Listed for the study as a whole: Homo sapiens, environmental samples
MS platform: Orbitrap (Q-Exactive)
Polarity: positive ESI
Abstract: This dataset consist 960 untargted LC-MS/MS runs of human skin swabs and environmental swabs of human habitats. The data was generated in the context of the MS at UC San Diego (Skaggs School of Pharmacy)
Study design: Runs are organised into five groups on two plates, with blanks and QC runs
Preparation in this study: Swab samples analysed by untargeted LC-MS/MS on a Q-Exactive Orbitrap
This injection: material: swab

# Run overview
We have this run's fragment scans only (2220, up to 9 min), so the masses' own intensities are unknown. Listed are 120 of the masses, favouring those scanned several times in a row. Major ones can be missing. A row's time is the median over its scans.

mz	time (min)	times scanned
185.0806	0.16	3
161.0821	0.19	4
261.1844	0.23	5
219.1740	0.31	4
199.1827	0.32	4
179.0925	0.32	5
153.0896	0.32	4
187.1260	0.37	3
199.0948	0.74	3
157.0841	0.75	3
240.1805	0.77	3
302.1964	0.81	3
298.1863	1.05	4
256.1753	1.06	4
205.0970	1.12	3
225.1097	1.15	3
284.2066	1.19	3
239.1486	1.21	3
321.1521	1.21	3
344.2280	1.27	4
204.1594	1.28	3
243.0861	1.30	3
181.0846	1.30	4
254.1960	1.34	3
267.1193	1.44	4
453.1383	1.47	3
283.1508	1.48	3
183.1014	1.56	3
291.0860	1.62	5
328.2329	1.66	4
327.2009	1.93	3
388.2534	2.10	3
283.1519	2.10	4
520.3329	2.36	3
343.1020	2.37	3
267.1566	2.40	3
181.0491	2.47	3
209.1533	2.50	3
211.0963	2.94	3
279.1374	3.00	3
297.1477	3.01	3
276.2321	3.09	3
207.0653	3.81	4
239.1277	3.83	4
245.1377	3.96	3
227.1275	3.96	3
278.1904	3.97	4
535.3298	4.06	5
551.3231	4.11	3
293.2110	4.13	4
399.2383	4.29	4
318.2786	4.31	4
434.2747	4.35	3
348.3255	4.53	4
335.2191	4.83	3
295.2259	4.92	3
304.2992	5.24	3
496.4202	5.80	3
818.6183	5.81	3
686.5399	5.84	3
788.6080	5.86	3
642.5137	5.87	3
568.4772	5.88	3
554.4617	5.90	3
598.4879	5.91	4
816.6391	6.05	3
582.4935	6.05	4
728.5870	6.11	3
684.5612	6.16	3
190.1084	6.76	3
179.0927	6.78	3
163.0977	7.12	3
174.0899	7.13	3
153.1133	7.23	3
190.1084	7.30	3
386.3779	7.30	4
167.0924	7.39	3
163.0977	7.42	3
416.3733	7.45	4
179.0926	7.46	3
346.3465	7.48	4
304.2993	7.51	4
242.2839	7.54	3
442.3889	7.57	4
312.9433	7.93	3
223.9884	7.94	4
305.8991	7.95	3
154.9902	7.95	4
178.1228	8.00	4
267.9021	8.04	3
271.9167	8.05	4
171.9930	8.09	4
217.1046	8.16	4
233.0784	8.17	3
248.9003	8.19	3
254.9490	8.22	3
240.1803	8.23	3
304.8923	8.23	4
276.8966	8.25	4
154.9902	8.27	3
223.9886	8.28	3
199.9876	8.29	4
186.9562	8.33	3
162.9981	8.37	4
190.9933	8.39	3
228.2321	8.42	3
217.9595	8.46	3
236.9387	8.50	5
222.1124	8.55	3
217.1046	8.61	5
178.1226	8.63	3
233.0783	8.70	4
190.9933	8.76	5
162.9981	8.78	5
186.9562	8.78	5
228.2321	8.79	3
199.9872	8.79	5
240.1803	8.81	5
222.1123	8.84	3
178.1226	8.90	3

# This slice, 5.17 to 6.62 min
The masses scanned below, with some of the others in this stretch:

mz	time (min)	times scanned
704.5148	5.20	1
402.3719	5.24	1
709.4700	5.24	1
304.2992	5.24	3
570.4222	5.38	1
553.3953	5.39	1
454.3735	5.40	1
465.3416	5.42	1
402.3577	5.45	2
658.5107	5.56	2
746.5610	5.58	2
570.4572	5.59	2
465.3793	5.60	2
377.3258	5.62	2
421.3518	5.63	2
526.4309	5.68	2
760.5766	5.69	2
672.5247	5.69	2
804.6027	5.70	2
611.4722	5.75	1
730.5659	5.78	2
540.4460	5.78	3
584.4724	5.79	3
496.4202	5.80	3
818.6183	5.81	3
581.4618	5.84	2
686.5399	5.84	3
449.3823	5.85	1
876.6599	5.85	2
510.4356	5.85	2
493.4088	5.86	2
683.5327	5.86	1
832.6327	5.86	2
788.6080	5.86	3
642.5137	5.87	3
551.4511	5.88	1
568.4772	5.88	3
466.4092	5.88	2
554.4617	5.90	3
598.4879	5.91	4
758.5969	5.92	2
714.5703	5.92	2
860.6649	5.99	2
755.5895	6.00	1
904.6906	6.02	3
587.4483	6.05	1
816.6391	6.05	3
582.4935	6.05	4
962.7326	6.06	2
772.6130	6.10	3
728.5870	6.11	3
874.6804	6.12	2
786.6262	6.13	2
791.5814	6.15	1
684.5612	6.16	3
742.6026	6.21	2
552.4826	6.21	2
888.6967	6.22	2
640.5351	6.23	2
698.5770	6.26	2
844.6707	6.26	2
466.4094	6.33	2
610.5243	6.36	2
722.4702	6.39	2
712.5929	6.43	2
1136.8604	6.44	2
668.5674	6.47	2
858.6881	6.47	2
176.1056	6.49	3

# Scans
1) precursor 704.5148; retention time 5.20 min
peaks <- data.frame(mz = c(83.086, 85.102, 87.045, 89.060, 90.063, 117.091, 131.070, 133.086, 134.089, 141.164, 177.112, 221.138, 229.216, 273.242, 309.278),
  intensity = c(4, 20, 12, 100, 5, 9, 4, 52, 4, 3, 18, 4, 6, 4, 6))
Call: Tentatively CCCCCCCCCCOCCOCCOCCOCCOCCOCCOCCOCCOCCOCCOCCOCCO or a related isomer (C34H70O13, [M+NH4]+). Estimated probability 0.54. Likely class: Organooxygen compounds.
Fragment ions:
- m/z 85.102 C6H13+
- m/z 87.045 C4H7O2+
- m/z 89.060 C4H9O2+
- m/z 117.091 C6H13O2+
- m/z 131.070 C6H11O3+
- m/z 177.112 C8H17O4+
- m/z 229.216 C14H29O2+
- m/z 309.278 C20H37O2+

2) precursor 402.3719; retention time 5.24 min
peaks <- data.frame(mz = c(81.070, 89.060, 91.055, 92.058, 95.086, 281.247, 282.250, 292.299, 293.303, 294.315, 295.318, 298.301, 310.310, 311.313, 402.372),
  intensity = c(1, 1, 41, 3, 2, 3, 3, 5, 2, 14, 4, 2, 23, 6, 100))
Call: Composition C27H48NO+; not identified further. Estimated probability 0.95.
Fragment ions:
- m/z 91.055 C7H7+
- m/z 95.086 C7H11+
- m/z 292.299 C20H38N+
- m/z 294.315 C20H40N+
- m/z 310.310 C20H40NO+ (loss of C7H8)
- m/z 402.372 precursor
Possible structures for C27H48NO [M]+ (probability):
- benzyl-[(12R)-12-hydroxyoctadec-9-enyl]-dimethylazanium, CCCCCCC(O)CC=CCCCCCCCC[N+](C)(C)Cc1ccccc1: 0.10
- not listed: 0.90

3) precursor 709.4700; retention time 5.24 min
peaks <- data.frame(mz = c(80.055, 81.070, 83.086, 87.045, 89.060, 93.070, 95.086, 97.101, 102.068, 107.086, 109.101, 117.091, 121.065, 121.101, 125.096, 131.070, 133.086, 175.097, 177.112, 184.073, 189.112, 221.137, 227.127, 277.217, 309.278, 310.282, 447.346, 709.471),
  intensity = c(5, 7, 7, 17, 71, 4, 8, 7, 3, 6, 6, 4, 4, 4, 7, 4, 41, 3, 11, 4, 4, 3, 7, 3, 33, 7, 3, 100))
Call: Comes out with scan 1, and together they fit one molecule, C34H70O13, as [M+NH4]+ there and [M+Na]+ here. The ion is then C34H70NaO13+.
Fragment ions:
- m/z 81.070 C6H9+
- m/z 83.086 C6H11+
- m/z 87.045 C4H7O2+
- m/z 89.060 C4H9O2+
- m/z 93.070 C7H9+
- m/z 95.086 C7H11+
- m/z 97.101 C7H13+
- m/z 107.086 C8H11+
- m/z 109.101 C8H13+
- m/z 117.091 C6H13O2+
- m/z 121.065 C8H9O+
- m/z 121.101 C9H13+
- m/z 125.096 C8H13O+
- m/z 131.070 C6H11O3+
- m/z 175.097 C8H15O4+
- m/z 177.112 C8H17O4+
- m/z 189.112 C9H17O4+
- m/z 227.127 C12H19O4+
- m/z 277.217 C18H29O2+
- m/z 309.278 C20H37O2+
- m/z 709.471 precursor

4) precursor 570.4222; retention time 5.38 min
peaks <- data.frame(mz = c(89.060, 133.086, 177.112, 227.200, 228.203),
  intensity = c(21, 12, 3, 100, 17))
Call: Likely CCCCCCCCCCCC(=O)OCCOCCOCCOCCOCCOCCOCCOCCO or a close isomer (C28H56O10, [M+NH4]+). Estimated probability 0.76. Likely class: Fatty Acyls.
Fragment ions:
- m/z 89.060 C4H9O2+
- m/z 227.200 C14H27O2+

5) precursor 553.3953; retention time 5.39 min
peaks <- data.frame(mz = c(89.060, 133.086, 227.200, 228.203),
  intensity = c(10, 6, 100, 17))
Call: Appears at about the same time as scan 4, and together they fit one molecule, C28H56O10, as [M+NH4]+ there and [M+H]+ here. That would make the ion C28H57O10+.
Fragment ions:
- m/z 89.060 C4H9O2+
- m/z 227.200 C14H27O2+

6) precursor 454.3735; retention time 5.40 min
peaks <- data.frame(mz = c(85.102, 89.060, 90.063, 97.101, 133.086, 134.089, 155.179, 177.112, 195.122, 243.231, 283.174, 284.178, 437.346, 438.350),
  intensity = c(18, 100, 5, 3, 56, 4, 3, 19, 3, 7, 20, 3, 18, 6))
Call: Ion C23H52NO7+, likely [M+NH4]+ of C23H48O7; structure open. Estimated probability 0.94.
Fragment ions:
- m/z 85.102 C6H13+
- m/z 89.060 C4H9O2+
- m/z 177.112 C8H17O4+
- m/z 243.231 C15H31O2+
- m/z 283.174 C12H27O7+
- m/z 437.346 C23H49O7+ (loss of NH3)
Possible structures for C23H48O7 [M+NH4]+ (probability):
- CCCCCCCCCCCOCCOCCOCCOCCOCCOCCO: 0.13
- CCCCCCCCCC(C)OCCOCCOCCOCCOCCOCCO (in silico): 0.11
- CCCCCCC(CCCC)OCCOCCOCCOCCOCCOCCO: 0.03
- CCCCCCCCC(CC)OCCOCCOCCOCCOCCOCCO (in silico): 0.03
- not listed: 0.70

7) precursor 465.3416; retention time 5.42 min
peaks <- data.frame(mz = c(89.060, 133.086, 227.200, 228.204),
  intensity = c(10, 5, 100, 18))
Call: Ion formula probably C24H49O8+. This ion alone may not settle the call. Estimated probability 0.53.
Fragment ions:
- m/z 89.060 C4H9O2+
- m/z 227.200 C14H27O2+

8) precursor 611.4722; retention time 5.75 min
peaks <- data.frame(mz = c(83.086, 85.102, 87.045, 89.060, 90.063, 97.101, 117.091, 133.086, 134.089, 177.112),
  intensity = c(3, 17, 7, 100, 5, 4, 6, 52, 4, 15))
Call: Composition C32H67O10+; not identified further. Estimated probability 0.94.
Fragment ions:
- m/z 85.102 C6H13+
- m/z 87.045 C4H7O2+
- m/z 89.060 C4H9O2+
- m/z 97.101 C7H13+
- m/z 117.091 C6H13O2+
- m/z 177.112 C8H17O4+

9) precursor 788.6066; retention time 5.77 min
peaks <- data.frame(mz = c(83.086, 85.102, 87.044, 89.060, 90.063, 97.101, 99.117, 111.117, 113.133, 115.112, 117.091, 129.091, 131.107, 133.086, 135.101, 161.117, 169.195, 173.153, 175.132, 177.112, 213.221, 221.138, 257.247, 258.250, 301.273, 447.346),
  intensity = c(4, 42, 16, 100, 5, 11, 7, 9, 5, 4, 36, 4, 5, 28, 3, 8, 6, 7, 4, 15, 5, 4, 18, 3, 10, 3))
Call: Ion C40H86NO13+, likely [M+NH4]+ of C40H82O13; structure open. Estimated probability 0.93. Likely class: Organooxygen compounds.
Fragment ions:
- m/z 83.086 C6H11+
- m/z 85.102 C6H13+
- m/z 87.044 C4H7O2+
- m/z 89.060 C4H9O2+
- m/z 97.101 C7H13+
- m/z 99.117 C7H15+
- m/z 111.117 C8H15+
- m/z 113.133 C8H17+
- m/z 115.112 C7H15O+
- m/z 117.091 C6H13O2+
- m/z 129.091 C7H13O2+
- m/z 131.107 C7H15O2+
- m/z 161.117 C8H17O3+
- m/z 169.195 C12H25+
- m/z 173.153 C10H21O2+
- m/z 175.132 C9H19O3+
- m/z 177.112 C8H17O4+
- m/z 213.221 C14H29O+
- m/z 221.138 C10H21O5+
- m/z 257.247 C16H33O2+
- m/z 301.273 C18H37O3+

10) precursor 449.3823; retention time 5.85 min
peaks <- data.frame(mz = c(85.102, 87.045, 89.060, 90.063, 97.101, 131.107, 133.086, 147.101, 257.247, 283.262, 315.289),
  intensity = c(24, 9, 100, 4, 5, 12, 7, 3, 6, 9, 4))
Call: Ion C25H53O6+, likely [M+H]+ of C25H52O6; structure open. Estimated probability 0.89.
Fragment ions:
- m/z 85.102 C6H13+
- m/z 87.045 C4H7O2+
- m/z 97.101 C7H13+
- m/z 131.107 C7H15O2+
- m/z 257.247 C16H33O2+

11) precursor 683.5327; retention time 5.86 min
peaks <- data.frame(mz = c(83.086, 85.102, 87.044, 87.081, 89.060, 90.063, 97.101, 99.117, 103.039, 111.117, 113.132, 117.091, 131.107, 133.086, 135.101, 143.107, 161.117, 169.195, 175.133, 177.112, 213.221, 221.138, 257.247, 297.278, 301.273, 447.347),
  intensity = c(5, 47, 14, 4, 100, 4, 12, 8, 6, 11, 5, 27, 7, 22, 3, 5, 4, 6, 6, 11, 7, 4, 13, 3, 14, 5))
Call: Ion C36H75O11+, likely [M+H]+ of C36H74O11; structure open. Estimated probability 0.94.
Fragment ions:
- m/z 83.086 C6H11+
- m/z 85.102 C6H13+
- m/z 87.044 C4H7O2+
- m/z 89.060 C4H9O2+
- m/z 97.101 C7H13+
- m/z 99.117 C7H15+
- m/z 103.039 C4H7O3+
- m/z 111.117 C8H15+
- m/z 113.132 C8H17+
- m/z 117.091 C6H13O2+
- m/z 131.107 C7H15O2+
- m/z 143.107 C8H15O2+
- m/z 169.195 C12H25+
- m/z 175.133 C9H19O3+
- m/z 177.112 C8H17O4+
- m/z 213.221 C14H29O+
- m/z 221.138 C10H21O5+
- m/z 257.247 C16H33O2+
- m/z 301.273 C18H37O3+
Possible structures for C36H74O11 [M+H]+ (probability):
- CCCCCCCCCCCCOCCOCCOCCOCCOCCOCCOCCOCCOCCOCCOCCCC: 0.07
- CCCCCCCCCCCCCCCCOCCOCCOCCOCCOCCOCCOCCOCCOCCOCCO: 0.04
- CCCCCCCCCCCCOCCOCC(C)OCC(C)OCC(C)OCC(C)OCCOCCOCCOCCOCCO (in silico): 0.04
- CCCCCCCCCCCCOCC(C)OCC(C)OCC(C)OCC(C)OCCOCCOCCOCCOCCOCCO: 0.03
- not listed: 0.82

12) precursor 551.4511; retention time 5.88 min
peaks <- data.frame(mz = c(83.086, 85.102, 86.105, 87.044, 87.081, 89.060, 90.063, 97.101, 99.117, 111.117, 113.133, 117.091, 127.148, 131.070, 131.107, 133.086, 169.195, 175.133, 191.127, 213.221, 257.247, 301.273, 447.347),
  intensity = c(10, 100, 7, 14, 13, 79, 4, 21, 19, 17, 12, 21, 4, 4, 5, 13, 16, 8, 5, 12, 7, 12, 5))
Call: Ion C30H63O8+, likely [M+H]+ of C30H62O8; structure open. Estimated probability 0.99.
Fragment ions:
- m/z 83.086 C6H11+
- m/z 85.102 C6H13+
- m/z 87.044 C4H7O2+
- m/z 87.081 C5H11O+
- m/z 97.101 C7H13+
- m/z 99.117 C7H15+
- m/z 111.117 C8H15+
- m/z 113.133 C8H17+
- m/z 117.091 C6H13O2+
- m/z 127.148 C9H19+
- m/z 131.107 C7H15O2+
- m/z 169.195 C12H25+
- m/z 175.133 C9H19O3+
- m/z 191.127 C9H19O4+
- m/z 213.221 C14H29O+
- m/z 257.247 C16H33O2+
- m/z 301.273 C18H37O3+

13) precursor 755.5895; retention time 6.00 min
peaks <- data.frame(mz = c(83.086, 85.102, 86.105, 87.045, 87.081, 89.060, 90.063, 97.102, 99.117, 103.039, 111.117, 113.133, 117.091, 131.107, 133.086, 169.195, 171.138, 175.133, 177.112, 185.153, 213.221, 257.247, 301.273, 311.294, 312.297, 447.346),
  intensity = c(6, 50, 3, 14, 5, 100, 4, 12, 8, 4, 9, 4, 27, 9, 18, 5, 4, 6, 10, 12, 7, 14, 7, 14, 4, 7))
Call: Ion C40H83O12+, likely [M+H]+ of C40H82O12; structure open. Estimated probability 0.88.
Fragment ions:
- m/z 83.086 C6H11+
- m/z 85.102 C6H13+
- m/z 87.045 C4H7O2+
- m/z 87.081 C5H11O+
- m/z 89.060 C4H9O2+
- m/z 97.102 C7H13+
- m/z 99.117 C7H15+
- m/z 111.117 C8H15+
- m/z 113.133 C8H17+
- m/z 117.091 C6H13O2+
- m/z 131.107 C7H15O2+
- m/z 169.195 C12H25+
- m/z 175.133 C9H19O3+
- m/z 177.112 C8H17O4+
- m/z 185.153 C11H21O2+
- m/z 213.221 C14H29O+
- m/z 257.247 C16H33O2+
- m/z 301.273 C18H37O3+
- m/z 311.294 C20H39O2+

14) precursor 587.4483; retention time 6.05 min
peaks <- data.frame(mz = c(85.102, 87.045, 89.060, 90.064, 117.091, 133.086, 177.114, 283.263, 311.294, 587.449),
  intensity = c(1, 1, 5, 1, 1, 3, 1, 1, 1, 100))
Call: Ion formula probably C31H64NaO8+. This ion alone may not settle the call. Estimated probability 0.73.
Fragment ions:
- m/z 85.102 C6H13+
- m/z 117.091 C6H13O2+
- m/z 283.263 C18H35O2+
- m/z 311.294 C20H39O2+
- m/z 587.449 precursor

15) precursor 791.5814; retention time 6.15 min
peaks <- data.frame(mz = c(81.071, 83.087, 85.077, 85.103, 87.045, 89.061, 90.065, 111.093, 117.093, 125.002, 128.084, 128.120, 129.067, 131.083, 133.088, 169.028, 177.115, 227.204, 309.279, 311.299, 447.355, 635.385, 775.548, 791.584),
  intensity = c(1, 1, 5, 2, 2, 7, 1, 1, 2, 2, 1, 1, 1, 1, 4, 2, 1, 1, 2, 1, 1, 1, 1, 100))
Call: Ion formula probably C41H84NaO12+. This ion alone may not settle the call.

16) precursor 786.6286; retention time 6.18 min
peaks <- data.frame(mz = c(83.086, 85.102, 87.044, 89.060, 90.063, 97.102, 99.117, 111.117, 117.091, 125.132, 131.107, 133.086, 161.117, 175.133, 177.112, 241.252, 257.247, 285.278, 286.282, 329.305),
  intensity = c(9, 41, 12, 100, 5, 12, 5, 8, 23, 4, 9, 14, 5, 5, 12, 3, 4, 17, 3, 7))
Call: Tentatively CCCCCCCCCCCCCCOCC(C)OCC(C)OCC(C)OCC(C)OCC(C)OCCOCCOCCOCCOCCOCCO or a related isomer (C41H84O12, [M+NH4]+). Estimated probability 0.52.
Fragment ions:
- m/z 83.086 C6H11+
- m/z 85.102 C6H13+
- m/z 87.044 C4H7O2+
- m/z 97.102 C7H13+
- m/z 99.117 C7H15+
- m/z 111.117 C8H15+
- m/z 117.091 C6H13O2+
- m/z 131.107 C7H15O2+
- m/z 161.117 C8H17O3+
- m/z 175.133 C9H19O3+
- m/z 257.247 C16H33O2+
- m/z 285.278 C18H37O2+
- m/z 329.305 C20H41O3+
Possible structures for C41H84O12 [M+NH4]+ (probability):
- CCCCCCCCCCCCCCOCC(C)OCC(C)OCC(C)OCC(C)OCC(C)OCCOCCOCCOCCOCCOCCO: 0.12
- not listed: 0.88

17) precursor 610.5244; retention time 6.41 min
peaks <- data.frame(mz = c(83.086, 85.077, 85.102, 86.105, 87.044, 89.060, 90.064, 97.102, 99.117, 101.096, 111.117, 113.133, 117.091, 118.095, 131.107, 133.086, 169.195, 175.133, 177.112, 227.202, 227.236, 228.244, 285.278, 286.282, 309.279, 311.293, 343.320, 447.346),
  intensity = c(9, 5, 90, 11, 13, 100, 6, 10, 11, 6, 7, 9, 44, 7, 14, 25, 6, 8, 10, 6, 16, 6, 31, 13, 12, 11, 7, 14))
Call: Ion formula probably C33H72NO8+. Estimated probability 0.66.
Fragment ions:
- m/z 83.086 C6H11+
- m/z 85.102 C6H13+
- m/z 87.044 C4H7O2+
- m/z 97.102 C7H13+
- m/z 99.117 C7H15+
- m/z 101.096 C6H13O+
- m/z 111.117 C8H15+
- m/z 113.133 C8H17+
- m/z 117.091 C6H13O2+
- m/z 131.107 C7H15O2+
- m/z 169.195 C12H25+
- m/z 175.133 C9H19O3+
- m/z 227.202 C14H27O2+
- m/z 227.236 C15H31O+
- m/z 285.278 C18H37O2+
- m/z 309.279 C20H37O2+
Possible structures for C33H68O8 [M+NH4]+ (probability):
- CCCCCCCCCCCCCCOCC(C)OCC(C)OCC(C)OCC(C)OCC(C)OCCOCCO: 0.11
- CCCCCCCCCCCCCCOCCOCCOC(C)COC(C)COC(C)COC(C)COC(C)CO (in silico): 0.03
- not listed: 0.86

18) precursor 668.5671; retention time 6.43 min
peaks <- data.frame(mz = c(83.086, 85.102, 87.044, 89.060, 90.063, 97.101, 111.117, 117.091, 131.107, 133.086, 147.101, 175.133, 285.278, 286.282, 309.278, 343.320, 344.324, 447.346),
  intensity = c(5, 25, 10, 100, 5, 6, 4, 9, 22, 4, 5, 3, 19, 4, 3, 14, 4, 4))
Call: Ion formula probably C36H78NO9+. Estimated probability 0.53.
Fragment ions:
- m/z 83.086 C6H11+
- m/z 85.102 C6H13+
- m/z 87.044 C4H7O2+
- m/z 97.101 C7H13+
- m/z 117.091 C6H13O2+
- m/z 131.107 C7H15O2+
- m/z 147.101 C7H15O3+
- m/z 285.278 C18H37O2+
- m/z 343.320 C21H43O3+

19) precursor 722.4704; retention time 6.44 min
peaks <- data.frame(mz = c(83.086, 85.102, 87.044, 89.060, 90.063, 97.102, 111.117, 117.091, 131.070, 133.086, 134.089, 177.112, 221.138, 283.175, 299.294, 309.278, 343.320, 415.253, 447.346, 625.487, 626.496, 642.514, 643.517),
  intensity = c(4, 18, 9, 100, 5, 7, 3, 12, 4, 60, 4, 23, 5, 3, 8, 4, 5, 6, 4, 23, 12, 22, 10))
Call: Precursor loses SO3 to 642.514. Small ions: 117.091 C6H13O2+, 97.102 C7H13+, 89.060 C4H9O2+, 87.044 C4H7O2+, 85.102 C6H13+. Possible markers: 89.060 (polyethylene glycol unit). Ranked ion formulas (unconfirmed): C38H70NNaO8P+, score 0.12. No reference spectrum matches.

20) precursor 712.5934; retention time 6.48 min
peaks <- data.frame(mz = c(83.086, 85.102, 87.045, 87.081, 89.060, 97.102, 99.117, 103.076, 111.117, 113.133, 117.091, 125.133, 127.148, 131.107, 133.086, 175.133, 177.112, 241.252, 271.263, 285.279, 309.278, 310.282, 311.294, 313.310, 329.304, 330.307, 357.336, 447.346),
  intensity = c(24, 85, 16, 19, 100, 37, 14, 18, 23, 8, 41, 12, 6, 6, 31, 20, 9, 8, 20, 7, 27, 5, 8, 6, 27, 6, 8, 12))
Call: Ion C38H82NO10+, likely [M+NH4]+ of C38H78O10; structure open. Estimated probability 0.73.
Fragment ions:
- m/z 83.086 C6H11+
- m/z 85.102 C6H13+
- m/z 87.045 C4H7O2+
- m/z 87.081 C5H11O+
- m/z 97.102 C7H13+
- m/z 99.117 C7H15+
- m/z 103.076 C5H11O2+
- m/z 111.117 C8H15+
- m/z 113.133 C8H17+
- m/z 117.091 C6H13O2+
- m/z 125.133 C9H17+
- m/z 127.148 C9H19+
- m/z 131.107 C7H15O2+
- m/z 175.133 C9H19O3+
- m/z 241.252 C16H33O+
- m/z 271.263 C17H35O2+
- m/z 285.279 C18H37O2+
- m/z 309.278 C20H37O2+
- m/z 311.294 C20H39O2+
- m/z 313.310 C20H41O2+
- m/z 329.304 C20H41O3+
- m/z 357.336 C22H45O3+
Possible structures for C38H78O10 [M+NH4]+ (probability):
- CCCCCCCCCCCCCCOCCOCCOCCOC(C)COC(C)COC(C)COC(C)COC(C)COC(C)CO (in silico): 0.08
- CCCCCCCCCCCCCCOCC(C)OCC(C)OCC(C)OCC(C)OCC(C)OCC(C)OCCOCCOCCO: 0.06
- not listed: 0.86

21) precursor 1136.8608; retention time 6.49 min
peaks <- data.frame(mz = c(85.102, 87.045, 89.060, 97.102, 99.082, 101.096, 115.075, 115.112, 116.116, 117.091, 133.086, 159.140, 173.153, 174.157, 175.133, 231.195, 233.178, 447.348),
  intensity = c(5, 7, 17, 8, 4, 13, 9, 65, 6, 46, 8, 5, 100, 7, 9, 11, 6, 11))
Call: Small ions: 117.091 C6H13O2+, 115.112 C7H15O+, 115.075 C6H11O2+, 101.096 C6H13O+, 97.102 C7H13+, 89.060 C4H9O2+, 87.045 C4H7O2+. Possible markers: 89.060 (polyethylene glycol unit). No formula scored well. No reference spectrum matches.

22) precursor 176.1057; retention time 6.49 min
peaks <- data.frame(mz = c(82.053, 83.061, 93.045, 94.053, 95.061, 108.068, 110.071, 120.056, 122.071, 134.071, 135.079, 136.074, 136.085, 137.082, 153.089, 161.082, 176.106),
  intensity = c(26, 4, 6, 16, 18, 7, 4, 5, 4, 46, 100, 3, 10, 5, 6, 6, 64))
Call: Small ions: 134.071 C7H8N3+. No formula scored well. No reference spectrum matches.

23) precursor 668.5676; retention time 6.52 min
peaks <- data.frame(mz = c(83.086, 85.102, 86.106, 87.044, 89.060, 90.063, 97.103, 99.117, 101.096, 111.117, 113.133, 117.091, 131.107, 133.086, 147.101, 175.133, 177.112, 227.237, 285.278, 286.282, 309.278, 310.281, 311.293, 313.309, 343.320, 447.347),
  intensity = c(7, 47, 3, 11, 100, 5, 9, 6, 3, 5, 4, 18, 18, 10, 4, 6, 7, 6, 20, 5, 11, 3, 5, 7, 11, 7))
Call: Ion formula probably C36H78NO9+. Estimated probability 0.53.
Fragment ions:
- m/z 83.086 C6H11+
- m/z 85.102 C6H13+
- m/z 87.044 C4H7O2+
- m/z 99.117 C7H15+
- m/z 111.117 C8H15+
- m/z 117.091 C6H13O2+
- m/z 131.107 C7H15O2+
- m/z 147.101 C7H15O3+
- m/z 175.133 C9H19O3+
- m/z 227.237 C15H31O+
- m/z 285.278 C18H37O2+
- m/z 309.278 C20H37O2+
- m/z 311.293 C20H39O2+
- m/z 313.309 C20H41O2+
- m/z 343.320 C21H43O3+

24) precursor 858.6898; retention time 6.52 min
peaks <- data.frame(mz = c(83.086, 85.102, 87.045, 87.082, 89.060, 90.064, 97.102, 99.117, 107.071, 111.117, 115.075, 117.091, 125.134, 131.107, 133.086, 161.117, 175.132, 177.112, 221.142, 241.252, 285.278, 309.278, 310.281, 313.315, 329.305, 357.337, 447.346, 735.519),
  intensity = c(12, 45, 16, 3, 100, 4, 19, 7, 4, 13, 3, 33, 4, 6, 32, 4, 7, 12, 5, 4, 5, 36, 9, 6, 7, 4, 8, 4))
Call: Ion formula probably C45H96NO13+. This scan alone may not settle the call. Estimated probability 0.72.
Fragment ions:
- m/z 83.086 C6H11+
- m/z 85.102 C6H13+
- m/z 87.045 C4H7O2+
- m/z 97.102 C7H13+
- m/z 99.117 C7H15+
- m/z 111.117 C8H15+
- m/z 117.091 C6H13O2+
- m/z 131.107 C7H15O2+
- m/z 161.117 C8H17O3+
- m/z 175.132 C9H19O3+
- m/z 241.252 C16H33O+
- m/z 285.278 C18H37O2+
- m/z 309.278 C20H37O2+
- m/z 329.305 C20H41O3+
- m/z 357.337 C22H45O3+
- m/z 447.346 C28H47O4+

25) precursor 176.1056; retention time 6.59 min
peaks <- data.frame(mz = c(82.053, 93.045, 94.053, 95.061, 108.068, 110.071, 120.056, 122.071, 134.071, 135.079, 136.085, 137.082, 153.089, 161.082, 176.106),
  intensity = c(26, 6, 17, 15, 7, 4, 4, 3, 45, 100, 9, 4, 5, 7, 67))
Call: Small ions: 134.071 C7H8N3+. No formula scored well. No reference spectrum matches.

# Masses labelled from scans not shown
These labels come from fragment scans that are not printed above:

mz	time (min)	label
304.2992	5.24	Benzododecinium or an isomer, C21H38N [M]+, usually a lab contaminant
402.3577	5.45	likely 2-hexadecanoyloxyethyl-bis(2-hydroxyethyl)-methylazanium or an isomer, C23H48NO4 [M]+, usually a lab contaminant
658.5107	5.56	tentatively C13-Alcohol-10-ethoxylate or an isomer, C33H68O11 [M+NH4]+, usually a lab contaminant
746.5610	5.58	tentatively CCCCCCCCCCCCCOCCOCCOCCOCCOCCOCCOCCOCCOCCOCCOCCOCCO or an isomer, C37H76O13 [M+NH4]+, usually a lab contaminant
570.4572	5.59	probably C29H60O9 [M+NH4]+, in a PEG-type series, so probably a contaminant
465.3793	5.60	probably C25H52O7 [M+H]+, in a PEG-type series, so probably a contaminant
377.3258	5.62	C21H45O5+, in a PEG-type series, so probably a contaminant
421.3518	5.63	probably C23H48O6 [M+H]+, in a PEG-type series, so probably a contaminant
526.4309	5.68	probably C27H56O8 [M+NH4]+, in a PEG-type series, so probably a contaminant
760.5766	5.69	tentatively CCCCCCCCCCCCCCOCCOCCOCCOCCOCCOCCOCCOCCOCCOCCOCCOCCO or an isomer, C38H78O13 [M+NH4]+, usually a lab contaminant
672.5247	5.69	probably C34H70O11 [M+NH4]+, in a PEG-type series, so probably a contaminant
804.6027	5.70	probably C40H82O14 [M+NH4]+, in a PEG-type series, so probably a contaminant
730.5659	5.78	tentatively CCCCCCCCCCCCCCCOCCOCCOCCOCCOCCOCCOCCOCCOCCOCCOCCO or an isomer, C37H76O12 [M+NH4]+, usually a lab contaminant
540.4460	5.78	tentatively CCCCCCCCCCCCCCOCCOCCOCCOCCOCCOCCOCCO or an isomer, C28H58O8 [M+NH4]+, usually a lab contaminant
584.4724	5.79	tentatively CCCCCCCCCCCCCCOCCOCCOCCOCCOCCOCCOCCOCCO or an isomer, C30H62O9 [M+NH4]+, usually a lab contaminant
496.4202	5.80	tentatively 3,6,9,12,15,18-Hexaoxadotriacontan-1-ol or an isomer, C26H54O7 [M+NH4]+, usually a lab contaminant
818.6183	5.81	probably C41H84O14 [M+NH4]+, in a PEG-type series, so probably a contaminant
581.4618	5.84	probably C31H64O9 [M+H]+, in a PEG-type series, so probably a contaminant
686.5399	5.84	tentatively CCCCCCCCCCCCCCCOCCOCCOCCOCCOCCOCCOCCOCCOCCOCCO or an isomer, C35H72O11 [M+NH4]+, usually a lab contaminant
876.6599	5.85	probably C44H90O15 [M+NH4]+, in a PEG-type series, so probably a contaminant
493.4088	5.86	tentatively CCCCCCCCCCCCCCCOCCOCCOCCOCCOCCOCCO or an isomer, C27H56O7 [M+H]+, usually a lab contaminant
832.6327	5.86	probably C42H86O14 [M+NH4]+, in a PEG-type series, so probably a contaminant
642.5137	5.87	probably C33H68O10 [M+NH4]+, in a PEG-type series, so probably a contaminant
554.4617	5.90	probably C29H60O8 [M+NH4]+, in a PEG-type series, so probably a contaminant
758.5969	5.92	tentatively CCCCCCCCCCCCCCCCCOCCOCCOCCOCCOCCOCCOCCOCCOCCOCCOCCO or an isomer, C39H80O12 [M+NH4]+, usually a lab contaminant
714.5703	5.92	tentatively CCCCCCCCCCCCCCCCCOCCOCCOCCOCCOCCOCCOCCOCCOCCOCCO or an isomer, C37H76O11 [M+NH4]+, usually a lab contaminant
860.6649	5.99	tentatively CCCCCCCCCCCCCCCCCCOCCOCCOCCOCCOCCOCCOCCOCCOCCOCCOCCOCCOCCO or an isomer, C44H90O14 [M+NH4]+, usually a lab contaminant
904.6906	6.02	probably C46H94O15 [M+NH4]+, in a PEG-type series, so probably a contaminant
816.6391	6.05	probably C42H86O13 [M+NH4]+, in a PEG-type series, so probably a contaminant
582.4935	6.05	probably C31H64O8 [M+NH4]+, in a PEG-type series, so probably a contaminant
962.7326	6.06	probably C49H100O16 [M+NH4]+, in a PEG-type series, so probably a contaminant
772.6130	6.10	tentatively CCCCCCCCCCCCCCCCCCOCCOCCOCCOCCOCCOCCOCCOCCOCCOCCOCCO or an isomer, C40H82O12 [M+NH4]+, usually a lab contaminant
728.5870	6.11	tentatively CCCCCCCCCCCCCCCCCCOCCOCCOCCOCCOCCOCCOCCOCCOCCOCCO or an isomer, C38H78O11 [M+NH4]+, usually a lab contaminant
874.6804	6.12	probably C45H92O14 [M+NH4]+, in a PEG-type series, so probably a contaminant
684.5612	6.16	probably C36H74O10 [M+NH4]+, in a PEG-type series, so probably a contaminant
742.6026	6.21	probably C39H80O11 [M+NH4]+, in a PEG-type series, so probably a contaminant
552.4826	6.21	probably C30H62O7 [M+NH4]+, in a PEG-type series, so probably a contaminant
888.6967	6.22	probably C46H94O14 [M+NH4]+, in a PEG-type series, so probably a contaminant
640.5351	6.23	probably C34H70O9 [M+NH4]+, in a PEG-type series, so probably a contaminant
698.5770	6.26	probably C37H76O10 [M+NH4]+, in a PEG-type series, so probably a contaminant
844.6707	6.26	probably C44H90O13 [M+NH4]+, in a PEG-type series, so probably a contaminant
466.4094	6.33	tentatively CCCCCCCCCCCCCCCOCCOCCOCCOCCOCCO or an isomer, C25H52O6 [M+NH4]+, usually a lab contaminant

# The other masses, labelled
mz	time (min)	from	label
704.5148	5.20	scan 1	tentatively CCCCCCCCCCOCCOCCOCCOCCOCCOCCOCCOCCOCCOCCOCCOCCO or an isomer, C34H70O13 [M+NH4]+, usually a lab contaminant
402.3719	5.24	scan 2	C27H48NO+
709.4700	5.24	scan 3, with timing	probably [M+Na]+ of the molecule that gives 704.5148 (C34H70O13), usually a lab contaminant
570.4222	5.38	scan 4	likely CCCCCCCCCCCC(=O)OCCOCCOCCOCCOCCOCCOCCOCCO or an isomer, C28H56O10 [M+NH4]+, usually a lab contaminant
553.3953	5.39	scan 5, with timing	probably [M+H]+ of the molecule that gives 570.4222 (likely CCCCCCCCCCCC(=O)OCCOCCOCCOCCOCCOCCOCCOCCO or an isomer), usually a lab contaminant
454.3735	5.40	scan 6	probably C23H48O7 [M+NH4]+, in a PEG-type series, so probably a contaminant
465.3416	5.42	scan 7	tentatively C24H49O8+
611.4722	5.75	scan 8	C32H67O10+, in a PEG-type series, so probably a contaminant
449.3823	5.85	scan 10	probably C25H52O6 [M+H]+, in a PEG-type series, so probably a contaminant
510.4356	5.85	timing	probably [M+NH4]+ of the molecule that gives 493.4088 (tentatively CCCCCCCCCCCCCCCOCCOCCOCCOCCOCCOCCO or an isomer), usually a lab contaminant
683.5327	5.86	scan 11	probably C36H74O11 [M+H]+
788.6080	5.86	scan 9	probably C40H82O13 [M+NH4]+, in a PEG-type series, so probably a contaminant
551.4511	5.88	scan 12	probably C30H62O8 [M+H]+
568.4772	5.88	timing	probably [M+NH4]+ of the molecule that gives 551.4511 (C30H62O8)
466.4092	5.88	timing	probably [M+NH4]+ of the molecule that gives 449.3823 (C25H52O6), in a PEG-type series, so probably a contaminant
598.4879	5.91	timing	probably [M+NH4]+ of the molecule that gives 581.4618 (C31H64O9), in a PEG-type series, so probably a contaminant
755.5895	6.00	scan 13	probably C40H82O12 [M+H]+
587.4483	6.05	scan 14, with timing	probably [M+Na]+ of the molecule that gives 582.4935 (C31H64O8), in a PEG-type series, so probably a contaminant
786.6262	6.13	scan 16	tentatively CCCCCCCCCCCCCCOCC(C)OCC(C)OCC(C)OCC(C)OCC(C)OCCOCCOCCOCCOCCOCCO or an isomer, C41H84O12 [M+NH4]+, usually a lab contaminant
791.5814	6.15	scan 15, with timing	probably [M+Na]+ of the molecule that gives 786.6262 (C41H84O12), usually a lab contaminant
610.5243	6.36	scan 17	tentatively C33H72NO8+, in a PEG-type series, so probably a contaminant
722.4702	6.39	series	probably a PEG-type polymer or detergent, one of a series 44.026 Da apart in neutral mass
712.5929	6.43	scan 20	probably C38H78O10 [M+NH4]+, in a PEG-type series, so probably a contaminant
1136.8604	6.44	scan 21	not assigned
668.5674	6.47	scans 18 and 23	tentatively C36H78NO9+, in a PEG-type series, so probably a contaminant
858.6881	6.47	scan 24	tentatively C45H96NO13+
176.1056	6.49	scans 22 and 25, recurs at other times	not assigned (perhaps background, or a peak's tail)

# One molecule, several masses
- At 5.20 min, 2 masses probably come from one molecule, tentatively CCCCCCCCCCOCCOCCOCCOCCOCCOCCOCCOCCOCCOCCOCCOCCO or an isomer (C34H70O13), usually a lab contaminant: 704.5148 [M+NH4]+ and 709.4700 [M+Na]+.
- At 5.38 min, 2 masses probably come from one molecule, likely CCCCCCCCCCCC(=O)OCCOCCOCCOCCOCCOCCOCCOCCO or an isomer (C28H56O10), usually a lab contaminant: 570.4222 [M+NH4]+ and 553.3953 [M+H]+.
- At 5.84 min, 2 masses probably come from one molecule, C31H64O9, in a PEG-type series, so probably a contaminant: 581.4618 [M+H]+ and 598.4879 [M+NH4]+.
- At 5.85 min, 2 masses probably come from one molecule, C25H52O6, in a PEG-type series, so probably a contaminant: 449.3823 [M+H]+ and 466.4092 [M+NH4]+.
- At 5.86 min, 2 masses probably come from one molecule, tentatively CCCCCCCCCCCCCCCOCCOCCOCCOCCOCCOCCO or an isomer (C27H56O7), usually a lab contaminant: 493.4088 [M+H]+ and 510.4356 [M+NH4]+.
- At 5.88 min, 2 masses probably come from one molecule, C30H62O8: 551.4511 [M+H]+ and 568.4772 [M+NH4]+.
- At 6.05 min, 2 masses probably come from one molecule, C31H64O8, in a PEG-type series, so probably a contaminant: 582.4935 [M+NH4]+ and 587.4483 [M+Na]+.
- At 6.13 min, 2 masses probably come from one molecule, tentatively CCCCCCCCCCCCCCOCC(C)OCC(C)OCC(C)OCC(C)OCC(C)OCCOCCOCCOCCOCCOCCO or an isomer (C41H84O12), usually a lab contaminant: 786.6262 [M+NH4]+ and 791.5814 [M+Na]+.